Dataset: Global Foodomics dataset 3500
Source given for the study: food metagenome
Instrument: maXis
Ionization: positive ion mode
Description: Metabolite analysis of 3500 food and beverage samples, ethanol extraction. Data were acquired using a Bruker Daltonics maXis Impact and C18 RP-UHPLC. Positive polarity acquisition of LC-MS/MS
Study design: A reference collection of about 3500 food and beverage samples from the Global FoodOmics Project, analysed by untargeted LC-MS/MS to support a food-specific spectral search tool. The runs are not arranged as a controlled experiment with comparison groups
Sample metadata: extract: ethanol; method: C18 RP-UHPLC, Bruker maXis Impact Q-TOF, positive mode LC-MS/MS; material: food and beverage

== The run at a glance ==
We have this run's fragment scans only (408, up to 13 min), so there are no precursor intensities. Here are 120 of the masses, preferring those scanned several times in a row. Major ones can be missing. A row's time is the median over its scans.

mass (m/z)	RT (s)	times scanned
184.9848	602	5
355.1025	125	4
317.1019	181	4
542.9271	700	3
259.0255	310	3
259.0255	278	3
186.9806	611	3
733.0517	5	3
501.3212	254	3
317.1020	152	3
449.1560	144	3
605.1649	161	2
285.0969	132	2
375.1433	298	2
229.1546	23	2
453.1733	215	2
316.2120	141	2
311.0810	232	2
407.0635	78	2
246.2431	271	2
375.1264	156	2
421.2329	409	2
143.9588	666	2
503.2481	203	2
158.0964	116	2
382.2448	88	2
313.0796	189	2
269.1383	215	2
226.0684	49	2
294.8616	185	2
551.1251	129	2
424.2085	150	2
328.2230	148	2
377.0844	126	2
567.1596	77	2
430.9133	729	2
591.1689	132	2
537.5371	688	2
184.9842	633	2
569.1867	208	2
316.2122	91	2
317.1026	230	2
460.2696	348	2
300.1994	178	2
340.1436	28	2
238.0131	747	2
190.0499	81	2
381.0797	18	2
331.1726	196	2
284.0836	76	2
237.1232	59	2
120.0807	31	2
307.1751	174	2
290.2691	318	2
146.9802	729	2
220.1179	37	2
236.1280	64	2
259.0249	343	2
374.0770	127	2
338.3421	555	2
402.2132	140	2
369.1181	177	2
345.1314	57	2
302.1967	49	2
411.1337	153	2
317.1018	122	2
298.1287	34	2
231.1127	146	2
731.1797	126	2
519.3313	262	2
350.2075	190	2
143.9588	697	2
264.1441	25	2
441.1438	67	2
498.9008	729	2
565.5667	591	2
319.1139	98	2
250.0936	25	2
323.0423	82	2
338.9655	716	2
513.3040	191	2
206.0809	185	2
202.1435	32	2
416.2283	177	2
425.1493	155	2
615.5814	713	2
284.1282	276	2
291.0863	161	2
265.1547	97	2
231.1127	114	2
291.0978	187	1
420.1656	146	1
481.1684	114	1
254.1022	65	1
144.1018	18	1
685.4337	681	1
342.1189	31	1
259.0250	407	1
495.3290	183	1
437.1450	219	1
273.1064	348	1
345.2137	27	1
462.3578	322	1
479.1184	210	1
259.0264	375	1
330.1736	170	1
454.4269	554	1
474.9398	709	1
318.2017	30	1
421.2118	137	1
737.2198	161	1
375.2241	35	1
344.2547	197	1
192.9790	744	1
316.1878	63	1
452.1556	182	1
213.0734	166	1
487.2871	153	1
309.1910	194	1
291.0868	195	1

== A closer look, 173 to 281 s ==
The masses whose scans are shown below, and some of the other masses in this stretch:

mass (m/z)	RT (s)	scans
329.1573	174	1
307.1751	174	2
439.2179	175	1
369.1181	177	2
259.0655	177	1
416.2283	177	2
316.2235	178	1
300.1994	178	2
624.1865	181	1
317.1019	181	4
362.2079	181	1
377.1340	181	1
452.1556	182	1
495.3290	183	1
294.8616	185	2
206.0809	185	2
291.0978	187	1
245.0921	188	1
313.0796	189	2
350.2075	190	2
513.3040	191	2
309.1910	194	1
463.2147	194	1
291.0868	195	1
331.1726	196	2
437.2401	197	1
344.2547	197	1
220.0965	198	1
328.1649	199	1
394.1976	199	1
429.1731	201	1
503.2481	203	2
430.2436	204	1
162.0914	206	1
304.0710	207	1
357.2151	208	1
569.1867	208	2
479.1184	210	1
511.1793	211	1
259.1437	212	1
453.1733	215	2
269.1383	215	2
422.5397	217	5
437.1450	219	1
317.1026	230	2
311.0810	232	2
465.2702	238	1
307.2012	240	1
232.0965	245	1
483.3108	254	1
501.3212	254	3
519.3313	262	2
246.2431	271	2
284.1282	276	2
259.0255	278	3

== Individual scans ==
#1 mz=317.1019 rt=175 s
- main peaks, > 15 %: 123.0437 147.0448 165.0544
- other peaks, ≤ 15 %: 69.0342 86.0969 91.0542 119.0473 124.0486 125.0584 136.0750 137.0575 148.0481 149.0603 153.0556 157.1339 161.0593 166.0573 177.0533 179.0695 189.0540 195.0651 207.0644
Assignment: C17H17O6+; most likely C17H16O6 as [M+H]+. No structure assigned. Estimated probability 0.86.
Peak assignments:
m/z 207.0644 C11H11O4+
m/z 165.0544 C9H9O3+
m/z 161.0593 C10H9O2+
m/z 147.0448 C9H7O2+
m/z 123.0437 C7H7O2+

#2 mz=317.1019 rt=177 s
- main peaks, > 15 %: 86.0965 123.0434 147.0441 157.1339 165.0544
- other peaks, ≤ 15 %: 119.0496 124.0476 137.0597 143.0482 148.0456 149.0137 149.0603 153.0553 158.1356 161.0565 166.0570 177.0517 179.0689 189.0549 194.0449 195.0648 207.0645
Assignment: By mass alone: 157.1339 C8H17N2O+, 86.0965 C5H12N+. No formula scored well. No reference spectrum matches.

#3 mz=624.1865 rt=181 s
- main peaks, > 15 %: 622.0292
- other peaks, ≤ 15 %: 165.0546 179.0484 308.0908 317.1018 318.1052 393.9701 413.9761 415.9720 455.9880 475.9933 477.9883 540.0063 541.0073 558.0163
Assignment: Ion formula probably C27H34N3O12S+. Some main peaks are unassigned, so the spectrum may be mixed.

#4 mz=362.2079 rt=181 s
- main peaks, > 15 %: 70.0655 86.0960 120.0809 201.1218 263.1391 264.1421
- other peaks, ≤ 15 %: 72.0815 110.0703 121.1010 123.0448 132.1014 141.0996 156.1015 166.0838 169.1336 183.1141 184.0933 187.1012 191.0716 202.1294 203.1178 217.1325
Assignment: Ion formula probably C19H28N3O4+. Estimated probability 0.65.
Peak assignments:
m/z 263.1391 C14H19N2O3+ loss of C5H9NO
m/z 217.1325 C13H17N2O+
m/z 203.1178 C12H15N2O+
m/z 169.1336 C9H17N2O+
m/z 156.1015 C8H14NO2+
m/z 132.1014 C6H14NO2+
m/z 123.0448 C7H7O2+
m/z 121.1010 C9H13+
m/z 120.0809 C8H10N+
m/z 110.0703 C5H8N3+
m/z 86.0960 C5H12N+
m/z 72.0815 C4H10N+
m/z 70.0655 C4H8N+
Ranked candidates for C19H27N3O4 [M+H]+:
12% Val-Pro-Phe, CC(C)C(N)C(=O)N1CCCC1C(=O)NC(Cc1ccccc1)C(=O)O
88% not listed

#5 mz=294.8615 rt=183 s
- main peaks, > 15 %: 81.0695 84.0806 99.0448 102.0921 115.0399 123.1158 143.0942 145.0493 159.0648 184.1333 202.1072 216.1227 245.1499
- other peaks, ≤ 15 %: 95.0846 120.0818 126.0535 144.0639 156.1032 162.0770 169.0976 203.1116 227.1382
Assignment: By mass alone: 84.0806 C5H10N+, 81.0695 C6H9+. No formula scored well. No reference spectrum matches.

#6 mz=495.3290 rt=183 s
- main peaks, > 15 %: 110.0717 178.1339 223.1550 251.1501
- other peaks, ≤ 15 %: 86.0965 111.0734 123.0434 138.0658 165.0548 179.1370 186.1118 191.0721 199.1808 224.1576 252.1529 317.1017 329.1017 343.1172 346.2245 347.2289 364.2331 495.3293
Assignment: C24H43N6O5+; most likely C24H42N6O5 as [M+H]+. No structure assigned. Estimated probability 0.92.
Peak assignments:
m/z 495.3293 precursor
m/z 364.2331 C18H30N5O3+
m/z 346.2245 C18H28N5O2+
m/z 251.1501 C12H19N4O2+
m/z 223.1550 C11H19N4O+
m/z 199.1808 C11H23N2O+
m/z 186.1118 C9H16NO3+
m/z 178.1339 C10H16N3+
m/z 165.0548 C9H9O3+
m/z 138.0658 C6H8N3O+
m/z 123.0434 C7H7O2+
m/z 110.0717 C5H8N3+
m/z 86.0965 C5H12N+

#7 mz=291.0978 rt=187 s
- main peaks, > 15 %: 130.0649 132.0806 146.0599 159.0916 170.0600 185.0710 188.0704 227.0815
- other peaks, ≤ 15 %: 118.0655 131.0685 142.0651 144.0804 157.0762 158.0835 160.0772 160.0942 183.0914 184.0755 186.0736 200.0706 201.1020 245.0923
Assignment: Tentatively Malonyltryptophan, O=C(O)CC(=O)NC(Cc1c[nH]c2ccccc12)C(=O)O (C14H14N2O5, [M+H]+). Estimated probability 0.67.
Peak assignments:
m/z 245.0923 C13H13N2O3+ loss of CH2O2
m/z 227.0815 C13H11N2O2+ loss of CH2O2 + H2O
m/z 201.1020 C12H13N2O+ loss of C2H2O4
m/z 200.0706 C12H10NO2+ loss of C2H5NO3
m/z 188.0704 C11H10NO2+
m/z 185.0710 C11H9N2O+
m/z 184.0755 C12H10NO+
m/z 183.0914 C12H11N2+
m/z 170.0600 C11H8NO+
m/z 159.0916 C10H11N2+
m/z 157.0762 C10H9N2+
m/z 146.0599 C9H8NO+
m/z 144.0804 C10H10N+
m/z 142.0651 C10H8N+
m/z 132.0806 C9H10N+
m/z 130.0649 C9H8N+
m/z 118.0655 C8H8N+
Ranked candidates for C14H14N2O5 [M+H]+:
67% Malonyltryptophan, O=C(O)CC(=O)NC(Cc1c[nH]c2ccccc12)C(=O)O
33% not listed

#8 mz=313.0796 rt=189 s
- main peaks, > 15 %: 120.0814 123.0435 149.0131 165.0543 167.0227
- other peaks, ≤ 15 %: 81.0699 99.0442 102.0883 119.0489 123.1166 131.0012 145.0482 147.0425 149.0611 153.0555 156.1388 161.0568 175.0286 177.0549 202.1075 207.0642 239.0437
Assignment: Comes out with scan 7, and the two masses fit one molecule, C14H14N2O5, as [M+H]+ there and [M+Na]+ here. So this ion is probably C14H14N2NaO5+.
Peak assignments:
m/z 207.0642 C11H11O4+
m/z 177.0549 C10H9O3+
m/z 165.0543 C9H9O3+
m/z 161.0568 C8H10NaO2+
m/z 147.0425 C7H8NaO2+
m/z 123.0435 C7H7O2+
m/z 120.0814 C8H10N+
m/z 119.0489 C8H7O+
m/z 99.0442 C5H7O2+
m/z 81.0699 C6H9+

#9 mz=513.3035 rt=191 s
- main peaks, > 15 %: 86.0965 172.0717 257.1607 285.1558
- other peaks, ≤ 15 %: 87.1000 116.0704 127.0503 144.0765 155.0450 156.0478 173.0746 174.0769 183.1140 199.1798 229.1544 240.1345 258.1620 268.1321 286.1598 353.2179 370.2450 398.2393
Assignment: C23H41N6O7+; most likely C23H40N6O7 as [M+H]+. No structure assigned. Estimated probability 0.99.
Peak assignments:
m/z 285.1558 C12H21N4O4+
m/z 257.1607 C11H21N4O3+
m/z 240.1345 C11H18N3O3+
m/z 229.1544 C11H21N2O3+
m/z 172.0717 C6H10N3O3+
m/z 155.0450 C6H7N2O3+
m/z 144.0765 C5H10N3O2+
m/z 127.0503 C5H7N2O2+
m/z 116.0704 C5H10NO2+
m/z 86.0965 C5H12N+

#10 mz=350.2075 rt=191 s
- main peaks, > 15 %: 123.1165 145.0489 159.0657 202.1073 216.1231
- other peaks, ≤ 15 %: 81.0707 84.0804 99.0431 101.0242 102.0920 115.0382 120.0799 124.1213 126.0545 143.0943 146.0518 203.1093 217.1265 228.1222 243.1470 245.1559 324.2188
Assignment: Tentative formulas, best first: C18H28N3O4+, score 0.59. Top candidate: [M+H]+ of C18H27N3O4. If C18H28N3O4+: assigned ions: 228.1222 C11H18NO4+, 216.1231 C10H18NO4+, 202.1073 C9H16NO4+, 159.0657 C7H11O4+, 145.0489 C6H9O4+, 126.0545 C6H8NO2+, 123.1165 C9H15+, 120.0799 C8H10N+, 115.0382 C5H7O3+, 102.0920 C5H12NO+, 101.0242 C4H5O3+, 99.0431 C5H7O2+, 84.0804 C5H10N+, 81.0707 C6H9+. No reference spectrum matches.

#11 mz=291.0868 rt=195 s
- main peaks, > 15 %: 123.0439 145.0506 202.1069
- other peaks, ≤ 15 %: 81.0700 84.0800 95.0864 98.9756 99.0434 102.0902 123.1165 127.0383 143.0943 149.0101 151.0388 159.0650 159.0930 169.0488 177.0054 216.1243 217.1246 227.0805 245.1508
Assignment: C15H15O6+; most likely C15H14O6 as [M+H]+. No structure assigned. Estimated probability 0.97.
Peak assignments:
m/z 169.0488 C8H9O4+
m/z 159.0650 C7H11O4+
m/z 151.0388 C8H7O3+
m/z 127.0383 C6H7O3+
m/z 123.0439 C7H7O2+
m/z 99.0434 C5H7O2+
m/z 81.0700 C6H9+
Ranked candidates for C15H14O6 [M+H]+:
11% 3-Hydroxyphloretin, O=C(CCc1ccc(O)c(O)c1)c1c(O)cc(O)cc1O
89% not listed

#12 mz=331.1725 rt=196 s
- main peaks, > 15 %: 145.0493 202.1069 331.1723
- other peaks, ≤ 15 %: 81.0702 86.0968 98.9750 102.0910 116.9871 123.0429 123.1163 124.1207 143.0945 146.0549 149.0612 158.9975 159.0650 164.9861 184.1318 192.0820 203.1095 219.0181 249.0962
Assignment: By mass alone: 123.1163 C9H15+, 102.0910 C5H12NO+, 86.0968 C5H12N+, 81.0702 C6H9+. No formula scored well. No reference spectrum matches.

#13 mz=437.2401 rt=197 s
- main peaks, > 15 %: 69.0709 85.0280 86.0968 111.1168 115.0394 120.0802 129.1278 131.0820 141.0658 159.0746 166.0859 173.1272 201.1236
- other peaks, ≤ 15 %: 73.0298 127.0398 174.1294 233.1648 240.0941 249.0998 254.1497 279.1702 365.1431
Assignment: C21H33N4O6+; most likely C21H32N4O6 as [M+H]+. No structure assigned. Estimated probability 0.98.
Peak assignments:
m/z 279.1702 C15H23N2O3+
m/z 254.1497 C12H20N3O3+
m/z 249.0998 C13H15NO4+•
m/z 240.0941 C19H12+•
m/z 233.1648 C14H21N2O+
m/z 201.1236 C9H17N2O3+
m/z 166.0859 C9H12NO2+
m/z 141.0658 C6H9N2O2+
m/z 131.0820 C5H11N2O2+
m/z 129.1278 C8H17O+
m/z 127.0398 C6H7O3+
m/z 120.0802 C8H10N+
m/z 115.0394 C5H7O3+
m/z 111.1168 C8H15+
m/z 86.0968 C5H12N+
m/z 85.0280 C4H5O2+
Ranked candidates for C21H32N4O6 [M+H]+:
12% CCC(C)C(NC(=O)C(CO)NC(=O)C(C)N)C(=O)NC(Cc1ccccc1)C(=O)O (in silico)
3% CC(C)CC(NC(=O)C(CO)NC(=O)C(C)N)C(=O)NC(Cc1ccccc1)C(=O)O (in silico)
85% not listed

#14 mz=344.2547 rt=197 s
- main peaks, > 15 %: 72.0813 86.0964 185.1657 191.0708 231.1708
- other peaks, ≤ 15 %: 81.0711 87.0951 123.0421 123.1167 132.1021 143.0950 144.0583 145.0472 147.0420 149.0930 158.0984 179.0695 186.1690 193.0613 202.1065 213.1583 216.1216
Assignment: C17H34N3O4+; most likely C17H33N3O4 as [M+H]+. No structure assigned. Estimated probability 0.99.
Peak assignments:
m/z 231.1708 C11H23N2O3+
m/z 202.1065 C9H16NO4+
m/z 185.1657 C10H21N2O+
m/z 179.0695 C10H11O3+
m/z 132.1021 C6H14NO2+
m/z 123.1167 C9H15+
m/z 123.0421 C5H5N3O+•
m/z 86.0964 C5H12N+
m/z 72.0813 C4H10N+

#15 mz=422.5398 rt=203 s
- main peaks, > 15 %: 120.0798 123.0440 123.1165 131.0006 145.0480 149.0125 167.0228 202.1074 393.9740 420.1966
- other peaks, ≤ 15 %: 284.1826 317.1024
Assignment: By mass alone: 123.1165 C9H15+, 123.0440 C7H7O2+. No formula scored well. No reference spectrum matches.

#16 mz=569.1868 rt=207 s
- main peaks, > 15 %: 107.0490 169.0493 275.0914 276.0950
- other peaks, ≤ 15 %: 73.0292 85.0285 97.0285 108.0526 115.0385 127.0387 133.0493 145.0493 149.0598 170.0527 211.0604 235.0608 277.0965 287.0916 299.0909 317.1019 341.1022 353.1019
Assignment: C26H33O14+; most likely C26H32O14 as [M+H]+. No structure assigned. Estimated probability 1.00.
Peak assignments:
m/z 317.1019 C17H17O6+
m/z 275.0914 C15H15O5+
m/z 169.0493 C8H9O4+
m/z 149.0598 C9H9O2+
m/z 145.0493 C6H9O4+
m/z 127.0387 C6H7O3+
m/z 115.0385 C5H7O3+
m/z 107.0490 C7H7O+
m/z 97.0285 C5H5O2+

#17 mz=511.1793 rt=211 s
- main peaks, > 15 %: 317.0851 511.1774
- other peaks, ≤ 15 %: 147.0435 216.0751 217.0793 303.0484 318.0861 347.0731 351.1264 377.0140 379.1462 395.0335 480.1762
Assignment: C22H32NaO12+; most likely C22H32O12 as [M+Na]+. No structure assigned. Estimated probability 0.97.
Peak assignments:
m/z 511.1774 precursor
m/z 351.1264 C12H24NaO10+
m/z 347.0731 C15H16NaO8+
m/z 317.0851 C11H18NaO9+
m/z 216.0751 C11H13NaO3+•
m/z 147.0435 C9H7O2+

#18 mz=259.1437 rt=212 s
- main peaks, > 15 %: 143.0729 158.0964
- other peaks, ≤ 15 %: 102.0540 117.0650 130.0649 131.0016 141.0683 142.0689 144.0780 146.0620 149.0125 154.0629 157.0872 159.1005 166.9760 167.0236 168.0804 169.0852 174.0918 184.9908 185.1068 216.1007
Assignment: C15H19N2O2+; most likely C15H18N2O2 as [M+H]+. No structure assigned. Estimated probability 1.00.
Peak assignments:
m/z 174.0918 C11H12NO+ loss of C4H7NO
m/z 168.0804 C12H10N+ loss of C3H9NO2
m/z 158.0964 C11H12N+
m/z 143.0729 C10H9N+•
m/z 130.0649 C9H8N+
Ranked candidates for C15H18N2O2 [M+H]+:
41% CCOC(=O)C1Cc2c([nH]c3ccccc23)C(C)N1
10% CCOC(=O)C1NCc2[nH]c3ccccc3c2C1C
3% CCOC(=O)C1Cc2c[nH]c3cccc(c23)C(C)N1 (in silico)
46% not listed

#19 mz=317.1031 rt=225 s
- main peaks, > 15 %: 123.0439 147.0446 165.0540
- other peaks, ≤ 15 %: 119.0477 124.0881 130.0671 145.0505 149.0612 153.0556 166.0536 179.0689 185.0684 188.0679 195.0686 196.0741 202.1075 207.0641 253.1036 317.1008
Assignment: C17H17O6+; most likely C17H16O6 as [M+H]+. No structure assigned. Estimated probability 0.71.
Peak assignments:
m/z 317.1008 precursor
m/z 207.0641 C11H11O4+
m/z 165.0540 C9H9O3+
m/z 147.0446 C9H7O2+
m/z 123.0439 C7H7O2+

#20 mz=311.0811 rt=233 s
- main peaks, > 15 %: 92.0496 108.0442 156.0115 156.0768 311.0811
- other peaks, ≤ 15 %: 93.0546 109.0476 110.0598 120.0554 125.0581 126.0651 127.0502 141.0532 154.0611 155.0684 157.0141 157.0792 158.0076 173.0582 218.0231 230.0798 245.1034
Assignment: [M+H]+ of C12H14N4O4S, probably Sulfadimethoxine, COc1cc(NS(=O)(=O)c2ccc(N)cc2)nc(OC)n1. Estimated probability 0.79.
Peak assignments:
m/z 311.0811 precursor
m/z 245.1034 C12H13N4O2+ loss of H2O2S
m/z 218.0231 C6H8N3O4S+ loss of C6H7N
m/z 156.0768 C6H10N3O2+
m/z 156.0115 C6H6NO2S+
m/z 154.0611 C6H8N3O2+
m/z 108.0442 C6H6NO+
m/z 92.0496 C6H6N+
Ranked candidates for C12H14N4O4S [M+H]+:
79% Sulfadimethoxine, COc1cc(NS(=O)(=O)c2ccc(N)cc2)nc(OC)n1
9% sulphamoprine, COc1cc(OC)nc(NS(=O)(=O)c2ccc(N)cc2)n1
5% Sulfadoxine, COc1ncnc(NS(=O)(=O)c2ccc(N)cc2)c1OC
7% not listed

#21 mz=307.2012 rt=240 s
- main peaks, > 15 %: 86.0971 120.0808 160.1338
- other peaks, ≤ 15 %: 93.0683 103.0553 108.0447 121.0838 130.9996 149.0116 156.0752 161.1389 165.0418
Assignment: C17H27N2O3+; most likely C17H26N2O3 as [M+H]+. No structure assigned. Estimated probability 0.99.
Peak assignments:
m/z 160.1338 C8H18NO2+
m/z 120.0808 C8H10N+
m/z 86.0971 C5H12N+
Ranked candidates for C17H26N2O3 [M+H]+:
20% CCOC(=O)C(CC(C)C)NC(=O)C(N)Cc1ccccc1 (in silico)
80% not listed

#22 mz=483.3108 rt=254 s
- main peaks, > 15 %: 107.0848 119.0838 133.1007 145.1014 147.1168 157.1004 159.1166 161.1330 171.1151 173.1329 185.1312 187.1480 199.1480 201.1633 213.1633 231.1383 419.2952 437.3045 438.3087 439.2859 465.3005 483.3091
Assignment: Composition C30H43O5+; not identified further. Estimated probability 1.00.
Peak assignments:
m/z 483.3091 precursor
m/z 465.3005 C30H41O4+ loss of H2O
m/z 437.3045 C29H41O3+ loss of CH2O2
m/z 419.2952 C29H39O2+ loss of CH2O2 + H2O
m/z 231.1383 C15H19O2+
m/z 213.1633 C16H21+
m/z 201.1633 C15H21+
m/z 199.1480 C15H19+
m/z 187.1480 C14H19+
m/z 173.1329 C13H17+
m/z 161.1330 C12H17+
m/z 159.1166 C12H15+
m/z 157.1004 C12H13+
m/z 147.1168 C11H15+
m/z 145.1014 C11H13+
m/z 133.1007 C10H13+
m/z 107.0848 C8H11+

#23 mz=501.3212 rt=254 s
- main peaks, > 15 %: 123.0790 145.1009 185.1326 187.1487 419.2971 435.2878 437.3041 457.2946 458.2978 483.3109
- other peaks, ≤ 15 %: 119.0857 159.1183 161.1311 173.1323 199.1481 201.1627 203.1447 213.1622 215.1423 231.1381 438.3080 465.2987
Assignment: C30H45O6+; most likely C30H44O6 as [M+H]+. No structure assigned. Estimated probability 0.77.
Peak assignments:
m/z 483.3109 C30H43O5+ loss of H2O
m/z 465.2987 C30H41O4+ loss of 2 H2O
m/z 457.2946 C28H41O5+ loss of C2H4O
m/z 437.3041 C29H41O3+ loss of CH2O2 + H2O
m/z 435.2878 C29H39O3+
m/z 231.1381 C15H19O2+
m/z 215.1423 C15H19O+
m/z 201.1627 C15H21+
m/z 199.1481 C15H19+
m/z 187.1487 C14H19+
m/z 185.1326 C14H17+
m/z 173.1323 C13H17+
m/z 145.1009 C11H13+
m/z 119.0857 C9H11+

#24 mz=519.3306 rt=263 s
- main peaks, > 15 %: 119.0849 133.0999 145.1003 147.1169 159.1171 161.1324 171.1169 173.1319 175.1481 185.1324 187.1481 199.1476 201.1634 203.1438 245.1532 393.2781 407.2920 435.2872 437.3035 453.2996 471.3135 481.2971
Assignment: C30H47O7+; most likely C30H46O7 as [M+H]+. No structure assigned. Estimated probability 0.96.
Peak assignments:
m/z 453.2996 C29H41O4+
m/z 437.3035 C29H41O3+
m/z 393.2781 C27H37O2+
m/z 245.1532 C16H21O2+
m/z 203.1438 C14H19O+
m/z 201.1634 C15H21+
m/z 199.1476 C15H19+
m/z 187.1481 C14H19+
m/z 185.1324 C14H17+
m/z 175.1481 C13H19+
m/z 173.1319 C13H17+
m/z 171.1169 C13H15+
m/z 161.1324 C12H17+
m/z 159.1171 C12H15+
m/z 147.1169 C11H15+
m/z 145.1003 C11H13+
m/z 119.0849 C9H11+

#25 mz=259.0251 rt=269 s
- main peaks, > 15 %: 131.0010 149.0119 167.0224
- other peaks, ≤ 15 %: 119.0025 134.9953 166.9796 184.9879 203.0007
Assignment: Reads as metal adduct ion. Estimated probability 0.82.

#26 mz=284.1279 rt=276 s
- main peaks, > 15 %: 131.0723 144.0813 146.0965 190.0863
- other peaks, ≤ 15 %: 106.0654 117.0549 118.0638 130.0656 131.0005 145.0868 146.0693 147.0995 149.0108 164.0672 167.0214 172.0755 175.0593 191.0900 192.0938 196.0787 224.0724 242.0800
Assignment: C17H18NO3+; most likely C17H17NO3 as [M+H]+. No structure assigned. Estimated probability 0.94.
Peak assignments:
m/z 242.0800 C14H12NO3+ loss of C3H6
m/z 190.0863 C11H12NO2+ loss of C6H6O
m/z 172.0755 C11H10NO+
m/z 146.0965 C10H12N+
m/z 144.0813 C10H10N+
m/z 131.0723 C9H9N+•
m/z 130.0656 C9H8N+

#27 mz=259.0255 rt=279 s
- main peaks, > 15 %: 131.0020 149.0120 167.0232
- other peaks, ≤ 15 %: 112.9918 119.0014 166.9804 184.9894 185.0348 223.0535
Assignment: Reads as metal adduct ion. Estimated probability 0.82.

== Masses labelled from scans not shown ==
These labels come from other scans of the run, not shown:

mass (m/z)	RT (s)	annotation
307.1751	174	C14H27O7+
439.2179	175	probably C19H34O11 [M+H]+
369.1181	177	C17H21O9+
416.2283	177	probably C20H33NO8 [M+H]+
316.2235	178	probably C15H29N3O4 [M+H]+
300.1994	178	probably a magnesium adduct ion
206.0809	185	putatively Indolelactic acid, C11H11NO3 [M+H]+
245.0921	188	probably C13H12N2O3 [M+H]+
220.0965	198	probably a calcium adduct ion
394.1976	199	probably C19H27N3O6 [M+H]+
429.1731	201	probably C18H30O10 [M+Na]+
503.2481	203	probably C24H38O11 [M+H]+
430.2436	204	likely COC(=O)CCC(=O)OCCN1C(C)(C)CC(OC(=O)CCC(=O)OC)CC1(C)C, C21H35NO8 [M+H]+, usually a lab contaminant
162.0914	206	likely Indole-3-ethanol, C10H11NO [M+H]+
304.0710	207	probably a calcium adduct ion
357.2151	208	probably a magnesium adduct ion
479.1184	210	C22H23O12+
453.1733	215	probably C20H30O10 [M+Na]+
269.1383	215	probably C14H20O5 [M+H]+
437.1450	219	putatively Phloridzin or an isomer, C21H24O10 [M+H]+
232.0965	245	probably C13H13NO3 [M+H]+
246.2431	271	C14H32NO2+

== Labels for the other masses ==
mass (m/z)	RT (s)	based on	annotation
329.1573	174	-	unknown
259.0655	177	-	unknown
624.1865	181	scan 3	tentatively C27H34N3O12S+ (the spectrum may be mixed)
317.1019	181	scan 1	probably C17H16O6 [M+H]+
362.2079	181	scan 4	tentatively C19H28N3O4+
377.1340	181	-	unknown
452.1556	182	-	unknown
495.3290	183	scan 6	probably C24H42N6O5 [M+H]+
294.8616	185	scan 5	unknown
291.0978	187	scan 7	tentatively Malonyltryptophan, C14H14N2O5 [M+H]+
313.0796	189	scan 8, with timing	probably [M+Na]+ of the molecule that gives 291.0978 (tentatively Malonyltryptophan)
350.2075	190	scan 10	unknown
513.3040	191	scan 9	probably C23H40N6O7 [M+H]+
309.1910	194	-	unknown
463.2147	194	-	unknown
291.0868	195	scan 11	probably C15H14O6 [M+H]+
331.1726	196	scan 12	unknown
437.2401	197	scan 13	probably C21H32N4O6 [M+H]+
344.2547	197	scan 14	probably C17H33N3O4 [M+H]+
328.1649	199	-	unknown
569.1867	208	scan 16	probably C26H32O14 [M+H]+
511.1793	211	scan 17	probably C22H32O12 [M+Na]+
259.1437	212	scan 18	probably C15H18N2O2 [M+H]+
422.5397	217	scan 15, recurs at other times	unknown (perhaps background, or a peak's tail)
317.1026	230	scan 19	probably C17H16O6 [M+H]+
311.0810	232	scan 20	likely Sulfadimethoxine, C12H14N4O4S [M+H]+, often an added standard
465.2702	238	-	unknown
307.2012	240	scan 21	probably C17H26N2O3 [M+H]+
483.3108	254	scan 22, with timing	probably [M+H-H2O]+ of the molecule that gives 501.3212 (C30H44O6)
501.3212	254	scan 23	probably C30H44O6 [M+H]+
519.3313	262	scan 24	probably C30H46O7 [M+H]+
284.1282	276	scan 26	probably C17H17NO3 [M+H]+
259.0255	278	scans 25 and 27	probably a metal adduct ion

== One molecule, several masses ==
- At 187 s, 2 masses probably come from one molecule, tentatively Malonyltryptophan (C14H14N2O5): 291.0978 [M+H]+ and 313.0796 [M+Na]+.
- At 254 s, 2 masses probably come from one molecule, C30H44O6: 501.3212 [M+H]+ and 483.3108 [M+H-H2O]+.